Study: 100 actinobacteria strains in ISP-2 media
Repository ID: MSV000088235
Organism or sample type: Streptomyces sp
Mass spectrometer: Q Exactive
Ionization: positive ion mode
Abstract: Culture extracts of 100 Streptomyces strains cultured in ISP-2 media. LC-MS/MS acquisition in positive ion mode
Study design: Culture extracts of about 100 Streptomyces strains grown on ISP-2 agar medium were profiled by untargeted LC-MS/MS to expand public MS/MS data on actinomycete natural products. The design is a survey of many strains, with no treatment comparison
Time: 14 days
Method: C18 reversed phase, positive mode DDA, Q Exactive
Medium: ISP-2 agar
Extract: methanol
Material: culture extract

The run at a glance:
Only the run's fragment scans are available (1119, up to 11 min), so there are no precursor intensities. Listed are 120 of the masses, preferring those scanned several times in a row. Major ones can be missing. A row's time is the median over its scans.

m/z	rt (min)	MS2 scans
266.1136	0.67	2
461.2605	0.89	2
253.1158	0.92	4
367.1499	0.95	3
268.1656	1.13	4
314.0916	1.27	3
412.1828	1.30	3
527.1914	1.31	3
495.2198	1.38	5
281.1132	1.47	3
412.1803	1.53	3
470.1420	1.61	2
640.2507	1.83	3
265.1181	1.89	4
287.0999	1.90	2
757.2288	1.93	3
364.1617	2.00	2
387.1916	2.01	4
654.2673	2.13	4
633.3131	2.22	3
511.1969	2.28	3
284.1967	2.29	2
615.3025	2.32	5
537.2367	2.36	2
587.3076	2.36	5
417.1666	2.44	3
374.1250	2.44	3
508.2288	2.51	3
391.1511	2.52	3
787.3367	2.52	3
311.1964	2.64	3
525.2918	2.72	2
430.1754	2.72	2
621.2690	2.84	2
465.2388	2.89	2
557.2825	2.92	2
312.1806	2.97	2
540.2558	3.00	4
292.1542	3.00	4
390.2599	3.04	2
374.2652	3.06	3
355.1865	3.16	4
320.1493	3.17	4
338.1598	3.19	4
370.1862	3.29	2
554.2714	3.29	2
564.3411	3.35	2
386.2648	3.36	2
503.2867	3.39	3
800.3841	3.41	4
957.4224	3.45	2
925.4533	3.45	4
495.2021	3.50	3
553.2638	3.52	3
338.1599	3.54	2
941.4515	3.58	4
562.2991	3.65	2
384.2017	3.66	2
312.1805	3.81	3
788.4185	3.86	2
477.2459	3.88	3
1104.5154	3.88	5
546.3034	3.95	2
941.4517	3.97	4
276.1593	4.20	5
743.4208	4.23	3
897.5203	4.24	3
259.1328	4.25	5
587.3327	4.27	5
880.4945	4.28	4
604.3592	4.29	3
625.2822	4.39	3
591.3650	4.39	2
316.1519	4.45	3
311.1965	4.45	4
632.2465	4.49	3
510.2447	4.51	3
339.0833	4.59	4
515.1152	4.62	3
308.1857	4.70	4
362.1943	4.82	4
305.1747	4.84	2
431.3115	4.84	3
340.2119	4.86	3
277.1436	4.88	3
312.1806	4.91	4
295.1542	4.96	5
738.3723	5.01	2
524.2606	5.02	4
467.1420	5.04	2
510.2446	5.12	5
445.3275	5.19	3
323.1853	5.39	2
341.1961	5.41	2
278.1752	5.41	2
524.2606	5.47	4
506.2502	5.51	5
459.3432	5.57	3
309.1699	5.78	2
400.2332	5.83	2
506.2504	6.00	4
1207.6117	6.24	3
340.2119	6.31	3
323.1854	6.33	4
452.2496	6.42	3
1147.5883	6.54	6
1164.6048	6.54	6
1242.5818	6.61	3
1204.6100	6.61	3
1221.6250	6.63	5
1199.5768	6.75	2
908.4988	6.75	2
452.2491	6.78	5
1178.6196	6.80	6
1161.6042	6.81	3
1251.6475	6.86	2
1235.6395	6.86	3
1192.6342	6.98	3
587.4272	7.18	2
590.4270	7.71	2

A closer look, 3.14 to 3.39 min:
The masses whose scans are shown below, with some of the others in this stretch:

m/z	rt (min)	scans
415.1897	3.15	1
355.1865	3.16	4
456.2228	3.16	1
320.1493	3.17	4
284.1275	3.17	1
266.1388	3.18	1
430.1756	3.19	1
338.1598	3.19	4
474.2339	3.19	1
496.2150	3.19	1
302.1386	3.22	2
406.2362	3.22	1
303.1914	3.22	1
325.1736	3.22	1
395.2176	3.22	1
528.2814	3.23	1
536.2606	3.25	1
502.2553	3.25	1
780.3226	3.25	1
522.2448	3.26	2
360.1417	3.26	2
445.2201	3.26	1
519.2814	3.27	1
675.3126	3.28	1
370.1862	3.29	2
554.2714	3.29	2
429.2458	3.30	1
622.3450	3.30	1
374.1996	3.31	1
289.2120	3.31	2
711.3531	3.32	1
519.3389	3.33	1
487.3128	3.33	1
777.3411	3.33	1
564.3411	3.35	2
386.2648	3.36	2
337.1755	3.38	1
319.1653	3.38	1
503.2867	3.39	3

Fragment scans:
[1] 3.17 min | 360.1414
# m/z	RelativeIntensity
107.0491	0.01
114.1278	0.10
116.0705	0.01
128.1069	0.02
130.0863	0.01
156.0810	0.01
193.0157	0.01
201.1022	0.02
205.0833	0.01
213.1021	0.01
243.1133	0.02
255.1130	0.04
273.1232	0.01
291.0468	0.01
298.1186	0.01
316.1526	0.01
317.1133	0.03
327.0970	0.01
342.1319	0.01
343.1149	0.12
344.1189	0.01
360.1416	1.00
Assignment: Likely formula C17H23NO6 ([M+Na]+, ion C17H23NNaO6+).
Peak assignments: 107.0491 C7H7O+ | 114.1278 C7H16N+ | 116.0705 C5H10NO2+ | 128.1069 C7H14NO+ | 130.0863 C6H12NO2+ | 156.0810 C11H10N+ | 205.0833 C10H14NaO3+ | 316.1526 C16H23NNaO4+ loss of CO2 | 342.1319 C17H21NNaO5+ loss of H2O | 343.1149 C17H20NaO6+ loss of NH3 | 360.1416 C17H23NNaO6+ (precursor)

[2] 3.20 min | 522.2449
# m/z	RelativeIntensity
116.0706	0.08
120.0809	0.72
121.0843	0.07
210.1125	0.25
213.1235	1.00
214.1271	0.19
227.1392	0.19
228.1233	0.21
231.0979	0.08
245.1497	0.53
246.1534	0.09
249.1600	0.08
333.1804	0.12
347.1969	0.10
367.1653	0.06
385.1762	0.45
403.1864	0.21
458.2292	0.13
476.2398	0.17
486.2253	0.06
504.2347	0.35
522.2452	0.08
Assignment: Likely formula C25H35N3O9 ([M+H]+, ion C25H36N3O9+). This scan alone may not settle the call.
Peak assignments: 116.0706 C5H10NO2+ | 120.0809 C8H10N+ | 210.1125 C11H16NO3+ | 213.1235 C10H17N2O3+ | 227.1392 C11H19N2O3+ | 228.1233 C11H18NO4+ | 231.0979 C9H15N2O5+ | 245.1497 C11H21N2O4+ | 249.1600 C14H21N2O2+ | 333.1804 C18H25N2O4+ | 347.1969 C19H27N2O4+ | 385.1762 C21H25N2O5+ | 403.1864 C21H27N2O6+ | 458.2292 C24H32N3O6+ loss of CH2O2 + H2O | 476.2398 C24H34N3O7+ loss of CH2O2 | 486.2253 C25H32N3O7+ loss of 2 H2O | 504.2347 C25H34N3O8+ loss of H2O | 522.2452 C25H36N3O9+ (precursor)

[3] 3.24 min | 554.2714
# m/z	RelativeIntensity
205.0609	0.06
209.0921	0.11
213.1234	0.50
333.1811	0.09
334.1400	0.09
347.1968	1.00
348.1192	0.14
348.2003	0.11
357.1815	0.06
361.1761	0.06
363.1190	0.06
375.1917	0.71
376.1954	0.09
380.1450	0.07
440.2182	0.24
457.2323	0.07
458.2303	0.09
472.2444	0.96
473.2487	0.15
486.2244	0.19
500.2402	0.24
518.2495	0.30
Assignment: Formula candidates: C26H40N3O10+, score 0.34. Precursor loses 2 H2O to 518.2495, 3 H2O to 500.2402.

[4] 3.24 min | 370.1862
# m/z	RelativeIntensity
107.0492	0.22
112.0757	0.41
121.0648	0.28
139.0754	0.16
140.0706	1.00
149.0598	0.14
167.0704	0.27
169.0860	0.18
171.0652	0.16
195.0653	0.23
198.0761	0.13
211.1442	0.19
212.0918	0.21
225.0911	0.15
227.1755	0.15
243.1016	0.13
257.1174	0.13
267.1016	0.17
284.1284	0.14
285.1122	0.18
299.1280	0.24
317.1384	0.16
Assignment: Best ion formula, uncertain: C18H28NO7+.
Peak assignments: 107.0492 C7H7O+ | 112.0757 C6H10NO+ | 121.0648 C8H9O+ | 139.0754 C8H11O2+ | 140.0706 C7H10NO2+ | 149.0598 C9H9O2+ | 167.0704 C9H11O3+ | 169.0860 C9H13O3+ | 171.0652 C8H11O4+ | 195.0653 C10H11O4+ | 198.0761 C9H12NO4+ | 212.0918 C10H14NO4+ | 225.0911 C15H13O2+ | 243.1016 C15H15O3+ | 257.1174 C16H17O3+ | 267.1016 C17H15O3+ | 284.1284 C17H18NO3+ | 285.1122 C17H17O4+ | 299.1280 C18H19O4+ | 317.1384 C18H21O5+ loss of 2 H2O + NH3

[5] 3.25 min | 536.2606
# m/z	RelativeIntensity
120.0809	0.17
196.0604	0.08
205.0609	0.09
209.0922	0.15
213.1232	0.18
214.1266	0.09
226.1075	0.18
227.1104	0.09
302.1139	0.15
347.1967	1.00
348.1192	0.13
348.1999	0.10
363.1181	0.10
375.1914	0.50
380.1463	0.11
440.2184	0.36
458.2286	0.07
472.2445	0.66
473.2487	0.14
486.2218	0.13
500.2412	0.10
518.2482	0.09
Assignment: Formula candidates: C26H38N3O9+, score 0.35. Precursor loses 2 H2O to 500.2412, CH2O2 + H2O to 472.2445. By mass alone: 120.0809 C8H10N+. Possible markers: 120.0809 (phenylalanine immonium).

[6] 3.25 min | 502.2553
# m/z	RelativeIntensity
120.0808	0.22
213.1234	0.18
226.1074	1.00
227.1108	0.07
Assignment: Composition C26H36N3O7+; not identified further. Another ion of the same compound would help confirm this.
Peak assignments: 120.0808 C8H10N+ | 213.1234 C10H17N2O3+ | 226.1074 C11H16NO4+

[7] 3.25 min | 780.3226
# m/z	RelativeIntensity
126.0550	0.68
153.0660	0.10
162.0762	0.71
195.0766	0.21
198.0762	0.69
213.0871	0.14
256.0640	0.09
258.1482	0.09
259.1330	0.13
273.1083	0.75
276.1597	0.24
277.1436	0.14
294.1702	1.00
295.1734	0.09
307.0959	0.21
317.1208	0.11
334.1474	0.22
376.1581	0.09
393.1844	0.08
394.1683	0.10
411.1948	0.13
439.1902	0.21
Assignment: By mass alone: 153.0660 C7H9N2O2+, 126.0550 C6H8NO2+.

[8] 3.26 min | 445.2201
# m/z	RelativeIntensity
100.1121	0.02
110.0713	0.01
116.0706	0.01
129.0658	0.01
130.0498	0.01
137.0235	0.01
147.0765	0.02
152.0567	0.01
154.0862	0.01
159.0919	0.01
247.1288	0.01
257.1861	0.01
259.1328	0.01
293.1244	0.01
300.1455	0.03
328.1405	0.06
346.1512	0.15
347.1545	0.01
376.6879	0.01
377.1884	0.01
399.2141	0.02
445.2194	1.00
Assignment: Formula candidates: C21H29N6O5+, score 0.45. Precursor loses CH2O2 to 399.2141. By mass alone: 159.0919 C10H11N2+, 147.0765 C5H11N2O3+, 130.0498 C5H8NO3+, 129.0658 C5H9N2O2+, 116.0706 C5H10NO2+, 100.1121 C6H14N+.

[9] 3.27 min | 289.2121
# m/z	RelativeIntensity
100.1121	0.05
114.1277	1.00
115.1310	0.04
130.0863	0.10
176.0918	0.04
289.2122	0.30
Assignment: Composition C14H29N2O4+; not identified further. Likely class: Peptidomimetics.
Peak assignments: 100.1121 C6H14N+ | 114.1277 C7H16N+ | 130.0863 C6H12NO2+ | 176.0918 C7H14NO4+ | 289.2122 C14H29N2O4+ (precursor)

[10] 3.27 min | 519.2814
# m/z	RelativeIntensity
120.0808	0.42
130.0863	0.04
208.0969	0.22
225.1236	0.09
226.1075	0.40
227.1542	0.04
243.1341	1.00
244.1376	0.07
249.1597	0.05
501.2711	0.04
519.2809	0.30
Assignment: Likely formula C26H38N4O7 ([M+H]+, ion C26H39N4O7+).
Peak assignments: 120.0808 C8H10N+ | 208.0969 C11H14NO3+ | 225.1236 C11H17N2O3+ | 226.1075 C11H16NO4+ | 243.1341 C11H19N2O4+ | 249.1597 C14H21N2O2+ | 501.2711 C26H37N4O6+ loss of H2O | 519.2809 C26H39N4O7+ (precursor)

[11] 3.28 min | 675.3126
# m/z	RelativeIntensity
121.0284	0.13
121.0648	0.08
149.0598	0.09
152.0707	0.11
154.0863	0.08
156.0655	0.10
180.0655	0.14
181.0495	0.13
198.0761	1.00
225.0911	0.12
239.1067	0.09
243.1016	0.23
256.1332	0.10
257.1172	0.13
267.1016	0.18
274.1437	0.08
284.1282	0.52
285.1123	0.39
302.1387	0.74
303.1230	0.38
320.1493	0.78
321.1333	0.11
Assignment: Best ion formula, uncertain: C34H47N2O12+. Another ion of the same compound would help confirm this.
Peak assignments: 121.0284 C7H5O2+ | 121.0648 C8H9O+ | 149.0598 C9H9O2+ | 152.0707 C8H10NO2+ | 154.0863 C8H12NO2+ | 156.0655 C7H10NO3+ | 180.0655 C9H10NO3+ | 181.0495 C9H9O4+ | 198.0761 C9H12NO4+ | 225.0911 C15H13O2+ | 239.1067 C16H15O2+ | 243.1016 C15H15O3+ | 256.1332 C16H18NO2+ | 257.1172 C16H17O3+ | 267.1016 C17H15O3+ | 274.1437 C16H20NO3+ | 284.1282 C17H18NO3+ | 285.1123 C17H17O4+ | 302.1387 C17H20NO4+ | 303.1230 C17H19O5+ | 320.1493 C17H22NO5+ | 321.1333 C17H21O6+

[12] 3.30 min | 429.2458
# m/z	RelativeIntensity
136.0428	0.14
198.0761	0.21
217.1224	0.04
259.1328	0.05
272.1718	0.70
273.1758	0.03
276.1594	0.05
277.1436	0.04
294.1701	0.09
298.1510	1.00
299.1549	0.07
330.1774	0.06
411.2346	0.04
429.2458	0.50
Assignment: No annotation.

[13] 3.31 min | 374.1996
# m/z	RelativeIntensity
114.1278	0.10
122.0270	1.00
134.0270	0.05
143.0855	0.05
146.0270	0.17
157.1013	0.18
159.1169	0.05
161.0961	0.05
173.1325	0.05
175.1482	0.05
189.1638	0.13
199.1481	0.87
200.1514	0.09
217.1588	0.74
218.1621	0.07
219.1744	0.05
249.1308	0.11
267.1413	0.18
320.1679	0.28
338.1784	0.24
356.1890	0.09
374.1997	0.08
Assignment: Likely formula C18H31NO5S ([M+H]+, ion C18H32NO5S+).
Peak assignments: 114.1278 C7H16N+ | 122.0270 C3H8NO2S+ | 134.0270 C4H8NO2S+ | 143.0855 C11H11+ | 146.0270 C5H8NO2S+ | 157.1013 C12H13+ | 159.1169 C12H15+ | 161.0961 C11H13O+ | 173.1325 C13H17+ | 175.1482 C13H19+ | 189.1638 C14H21+ | 199.1481 C15H19+ | 217.1588 C15H21O+ | 219.1744 C15H23O+ | 249.1308 C15H21OS+ | 267.1413 C15H23O2S+ | 320.1679 C18H26NO2S+ loss of 3 H2O | 338.1784 C18H28NO3S+ loss of 2 H2O | 356.1890 C18H30NO4S+ loss of H2O | 374.1997 C18H32NO5S+ (precursor)

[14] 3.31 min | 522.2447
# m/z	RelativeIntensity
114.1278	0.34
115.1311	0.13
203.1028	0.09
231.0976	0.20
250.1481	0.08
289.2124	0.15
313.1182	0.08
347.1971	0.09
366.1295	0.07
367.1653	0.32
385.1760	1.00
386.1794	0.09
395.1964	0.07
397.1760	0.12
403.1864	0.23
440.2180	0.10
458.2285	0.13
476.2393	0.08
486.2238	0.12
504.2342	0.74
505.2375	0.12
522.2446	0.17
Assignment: Formula candidates: C26H40N3O4S2+, score 0.11. Precursor loses H2O to 504.2342, 2 H2O to 486.2238, CH2O2 + H2O to 458.2285. By mass alone: 114.1278 C7H16N+.

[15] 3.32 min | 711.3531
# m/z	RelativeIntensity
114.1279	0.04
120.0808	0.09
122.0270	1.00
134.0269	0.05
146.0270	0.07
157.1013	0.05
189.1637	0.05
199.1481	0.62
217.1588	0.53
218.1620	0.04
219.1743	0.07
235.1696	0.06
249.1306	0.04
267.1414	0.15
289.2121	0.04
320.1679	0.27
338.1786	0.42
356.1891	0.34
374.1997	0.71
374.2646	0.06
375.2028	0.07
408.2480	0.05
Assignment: By mass alone: 157.1013 C12H13+, 120.0808 C8H10N+.

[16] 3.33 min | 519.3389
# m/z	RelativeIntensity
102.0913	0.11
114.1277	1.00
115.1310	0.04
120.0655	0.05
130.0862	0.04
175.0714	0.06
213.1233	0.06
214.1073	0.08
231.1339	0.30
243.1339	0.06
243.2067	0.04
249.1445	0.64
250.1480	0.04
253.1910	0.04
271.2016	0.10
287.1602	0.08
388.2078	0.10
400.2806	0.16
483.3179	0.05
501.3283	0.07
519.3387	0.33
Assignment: Likely formula C24H46N4O8 ([M+H]+, ion C24H47N4O8+).
Peak assignments: 102.0913 C5H12NO+ | 114.1277 C7H16N+ | 120.0655 C4H10NO3+ | 175.0714 C6H11N2O4+ | 213.1233 C10H17N2O3+ | 214.1073 C10H16NO4+ | 231.1339 C10H19N2O4+ | 243.1339 C11H19N2O4+ | 243.2067 C13H27N2O2+ | 249.1445 C10H21N2O5+ | 253.1910 C14H25N2O2+ | 271.2016 C14H27N2O3+ | 287.1602 C13H23N2O5+ | 388.2078 C17H30N3O7+ | 400.2806 C20H38N3O5+ | 483.3179 C24H43N4O6+ loss of 2 H2O | 501.3283 C24H45N4O7+ loss of H2O | 519.3387 C24H47N4O8+ (precursor)

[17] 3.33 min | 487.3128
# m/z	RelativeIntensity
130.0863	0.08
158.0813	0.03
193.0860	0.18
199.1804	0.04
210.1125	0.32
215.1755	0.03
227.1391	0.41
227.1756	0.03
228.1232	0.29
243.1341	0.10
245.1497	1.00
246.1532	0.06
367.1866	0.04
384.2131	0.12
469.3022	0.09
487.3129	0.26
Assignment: Likely formula C23H42N4O7 ([M+H]+, ion C23H43N4O7+). This scan alone may not settle the call.
Peak assignments: 130.0863 C6H12NO2+ | 193.0860 C11H13O3+ | 199.1804 C11H23N2O+ | 210.1125 C11H16NO3+ | 227.1391 C11H19N2O3+ | 228.1232 C11H18NO4+ | 243.1341 C11H19N2O4+ | 245.1497 C11H21N2O4+ | 384.2131 C18H30N3O6+ | 469.3022 C23H41N4O6+ loss of H2O | 487.3129 C23H43N4O7+ (precursor)

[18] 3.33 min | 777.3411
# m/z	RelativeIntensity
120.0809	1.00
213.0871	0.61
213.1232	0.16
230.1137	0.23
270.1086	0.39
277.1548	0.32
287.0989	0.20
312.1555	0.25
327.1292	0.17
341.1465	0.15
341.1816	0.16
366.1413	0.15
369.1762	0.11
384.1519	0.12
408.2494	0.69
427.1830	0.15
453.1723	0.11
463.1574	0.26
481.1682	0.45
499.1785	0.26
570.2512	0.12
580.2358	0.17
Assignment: By mass alone: 120.0809 C8H10N+. Possible markers: 120.0809 (phenylalanine immonium).

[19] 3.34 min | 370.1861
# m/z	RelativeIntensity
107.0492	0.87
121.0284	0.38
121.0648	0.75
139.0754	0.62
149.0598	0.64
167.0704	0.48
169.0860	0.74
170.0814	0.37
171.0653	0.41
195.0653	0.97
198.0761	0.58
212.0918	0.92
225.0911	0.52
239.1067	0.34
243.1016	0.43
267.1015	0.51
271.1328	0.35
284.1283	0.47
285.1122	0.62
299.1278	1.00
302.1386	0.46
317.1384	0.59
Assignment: Likely formula C18H27NO7 ([M+H]+, ion C18H28NO7+).
Peak assignments: 107.0492 C7H7O+ | 121.0284 C7H5O2+ | 121.0648 C8H9O+ | 139.0754 C8H11O2+ | 149.0598 C9H9O2+ | 167.0704 C9H11O3+ | 169.0860 C9H13O3+ | 170.0814 C8H12NO3+ | 171.0653 C8H11O4+ | 195.0653 C10H11O4+ | 198.0761 C9H12NO4+ | 212.0918 C10H14NO4+ | 225.0911 C15H13O2+ | 239.1067 C16H15O2+ | 243.1016 C15H15O3+ | 267.1015 C17H15O3+ | 271.1328 C17H19O3+ | 284.1283 C17H18NO3+ | 285.1122 C17H17O4+ | 299.1278 C18H19O4+ | 302.1386 C17H20NO4+ | 317.1384 C18H21O5+ loss of 2 H2O + NH3

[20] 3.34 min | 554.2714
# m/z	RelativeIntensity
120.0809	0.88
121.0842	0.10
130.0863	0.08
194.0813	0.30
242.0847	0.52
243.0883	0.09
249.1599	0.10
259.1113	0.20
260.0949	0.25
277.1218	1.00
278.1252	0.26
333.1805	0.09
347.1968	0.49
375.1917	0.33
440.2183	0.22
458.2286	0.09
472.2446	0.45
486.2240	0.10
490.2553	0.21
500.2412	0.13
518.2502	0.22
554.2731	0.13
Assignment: Formula candidates: C26H40N3O10+, score 0.27. Precursor loses 2 H2O to 518.2502, 3 H2O to 500.2412, CH2O2 + H2O to 490.2553. By mass alone: 130.0863 C6H12NO2+, 120.0809 C8H10N+. Possible markers: 120.0809 (phenylalanine immonium).

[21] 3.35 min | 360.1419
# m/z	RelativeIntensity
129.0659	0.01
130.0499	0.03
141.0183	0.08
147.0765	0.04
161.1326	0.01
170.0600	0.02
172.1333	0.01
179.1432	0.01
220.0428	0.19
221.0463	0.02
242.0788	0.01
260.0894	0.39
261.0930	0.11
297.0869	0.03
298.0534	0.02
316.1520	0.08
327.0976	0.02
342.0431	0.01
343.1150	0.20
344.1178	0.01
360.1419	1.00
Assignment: Likely formula C17H23NO6 ([M+Na]+, ion C17H23NNaO6+).
Peak assignments: 130.0499 C5H8NO3+ | 141.0183 C6H5O4+ | 170.0600 C11H8NO+ | 260.0894 C12H15NNaO4+ | 316.1520 C16H23NNaO4+ loss of CO2 | 343.1150 C17H20NaO6+ loss of NH3 | 360.1419 C17H23NNaO6+ (precursor)

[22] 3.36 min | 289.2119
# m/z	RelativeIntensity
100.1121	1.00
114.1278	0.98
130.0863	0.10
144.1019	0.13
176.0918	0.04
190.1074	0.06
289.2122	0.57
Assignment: Composition C14H29N2O4+; not identified further.
Peak assignments: 100.1121 C6H14N+ | 114.1278 C7H16N+ | 130.0863 C6H12NO2+ | 144.1019 C7H14NO2+ | 176.0918 C7H14NO4+ | 190.1074 C8H16NO4+ loss of C6H13N | 289.2122 C14H29N2O4+ (precursor)

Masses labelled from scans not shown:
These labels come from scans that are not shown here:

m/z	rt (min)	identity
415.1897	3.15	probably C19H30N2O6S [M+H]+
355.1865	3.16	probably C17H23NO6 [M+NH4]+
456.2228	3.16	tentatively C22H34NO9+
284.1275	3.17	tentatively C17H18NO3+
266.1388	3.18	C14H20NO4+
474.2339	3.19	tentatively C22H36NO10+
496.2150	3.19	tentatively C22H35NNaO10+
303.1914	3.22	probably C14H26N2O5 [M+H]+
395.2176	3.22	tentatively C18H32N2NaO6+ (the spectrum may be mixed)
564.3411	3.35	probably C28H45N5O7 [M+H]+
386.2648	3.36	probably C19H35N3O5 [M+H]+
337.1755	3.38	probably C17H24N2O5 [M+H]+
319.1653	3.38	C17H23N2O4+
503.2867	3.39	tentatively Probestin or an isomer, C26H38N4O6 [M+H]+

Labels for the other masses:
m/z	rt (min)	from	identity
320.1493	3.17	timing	probably [M+H-H2O]+ of the molecule that gives 355.1865 (C17H23NO6)
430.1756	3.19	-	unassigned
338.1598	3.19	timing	probably [M+H]+ of the molecule that gives 360.1417 (C17H23NO6)
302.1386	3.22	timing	probably [M+H-2H2O]+ of the molecule that gives 355.1865 (C17H23NO6)
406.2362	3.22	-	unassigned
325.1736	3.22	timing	probably [M+Na]+ of the molecule that gives 303.1914 (C14H26N2O5)
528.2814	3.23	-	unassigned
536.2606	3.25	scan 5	unassigned
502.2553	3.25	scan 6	probably C26H36N3O7+
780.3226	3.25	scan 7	unassigned
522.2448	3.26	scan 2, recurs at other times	probably C25H35N3O9 [M+H]+ (perhaps background, or a peak's tail)
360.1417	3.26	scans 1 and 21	probably C17H23NO6 [M+Na]+
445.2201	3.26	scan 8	unassigned
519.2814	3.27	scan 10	probably C26H38N4O7 [M+H]+
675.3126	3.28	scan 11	tentatively C34H47N2O12+
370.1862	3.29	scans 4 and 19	probably C18H27NO7 [M+H]+
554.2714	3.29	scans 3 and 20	unassigned
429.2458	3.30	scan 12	unassigned
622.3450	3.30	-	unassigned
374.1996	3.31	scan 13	probably C18H31NO5S [M+H]+
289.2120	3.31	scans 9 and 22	C14H29N2O4+
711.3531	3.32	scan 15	unassigned
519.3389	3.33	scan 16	probably C24H46N4O8 [M+H]+
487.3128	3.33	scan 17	probably C23H42N4O7 [M+H]+
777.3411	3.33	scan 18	unassigned

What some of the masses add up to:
- At 3.16 min, 3 masses probably come from one molecule, C17H23NO6: 355.1865 [M+NH4]+, 320.1493 [M+H-H2O]+ and 302.1386 [M+H-2H2O]+.
- At 3.22 min, 2 masses probably come from one molecule, C14H26N2O5: 303.1914 [M+H]+ and 325.1736 [M+Na]+.
- At 3.26 min, 2 masses probably come from one molecule, C17H23NO6: 360.1417 [M+Na]+ and 338.1598 [M+H]+.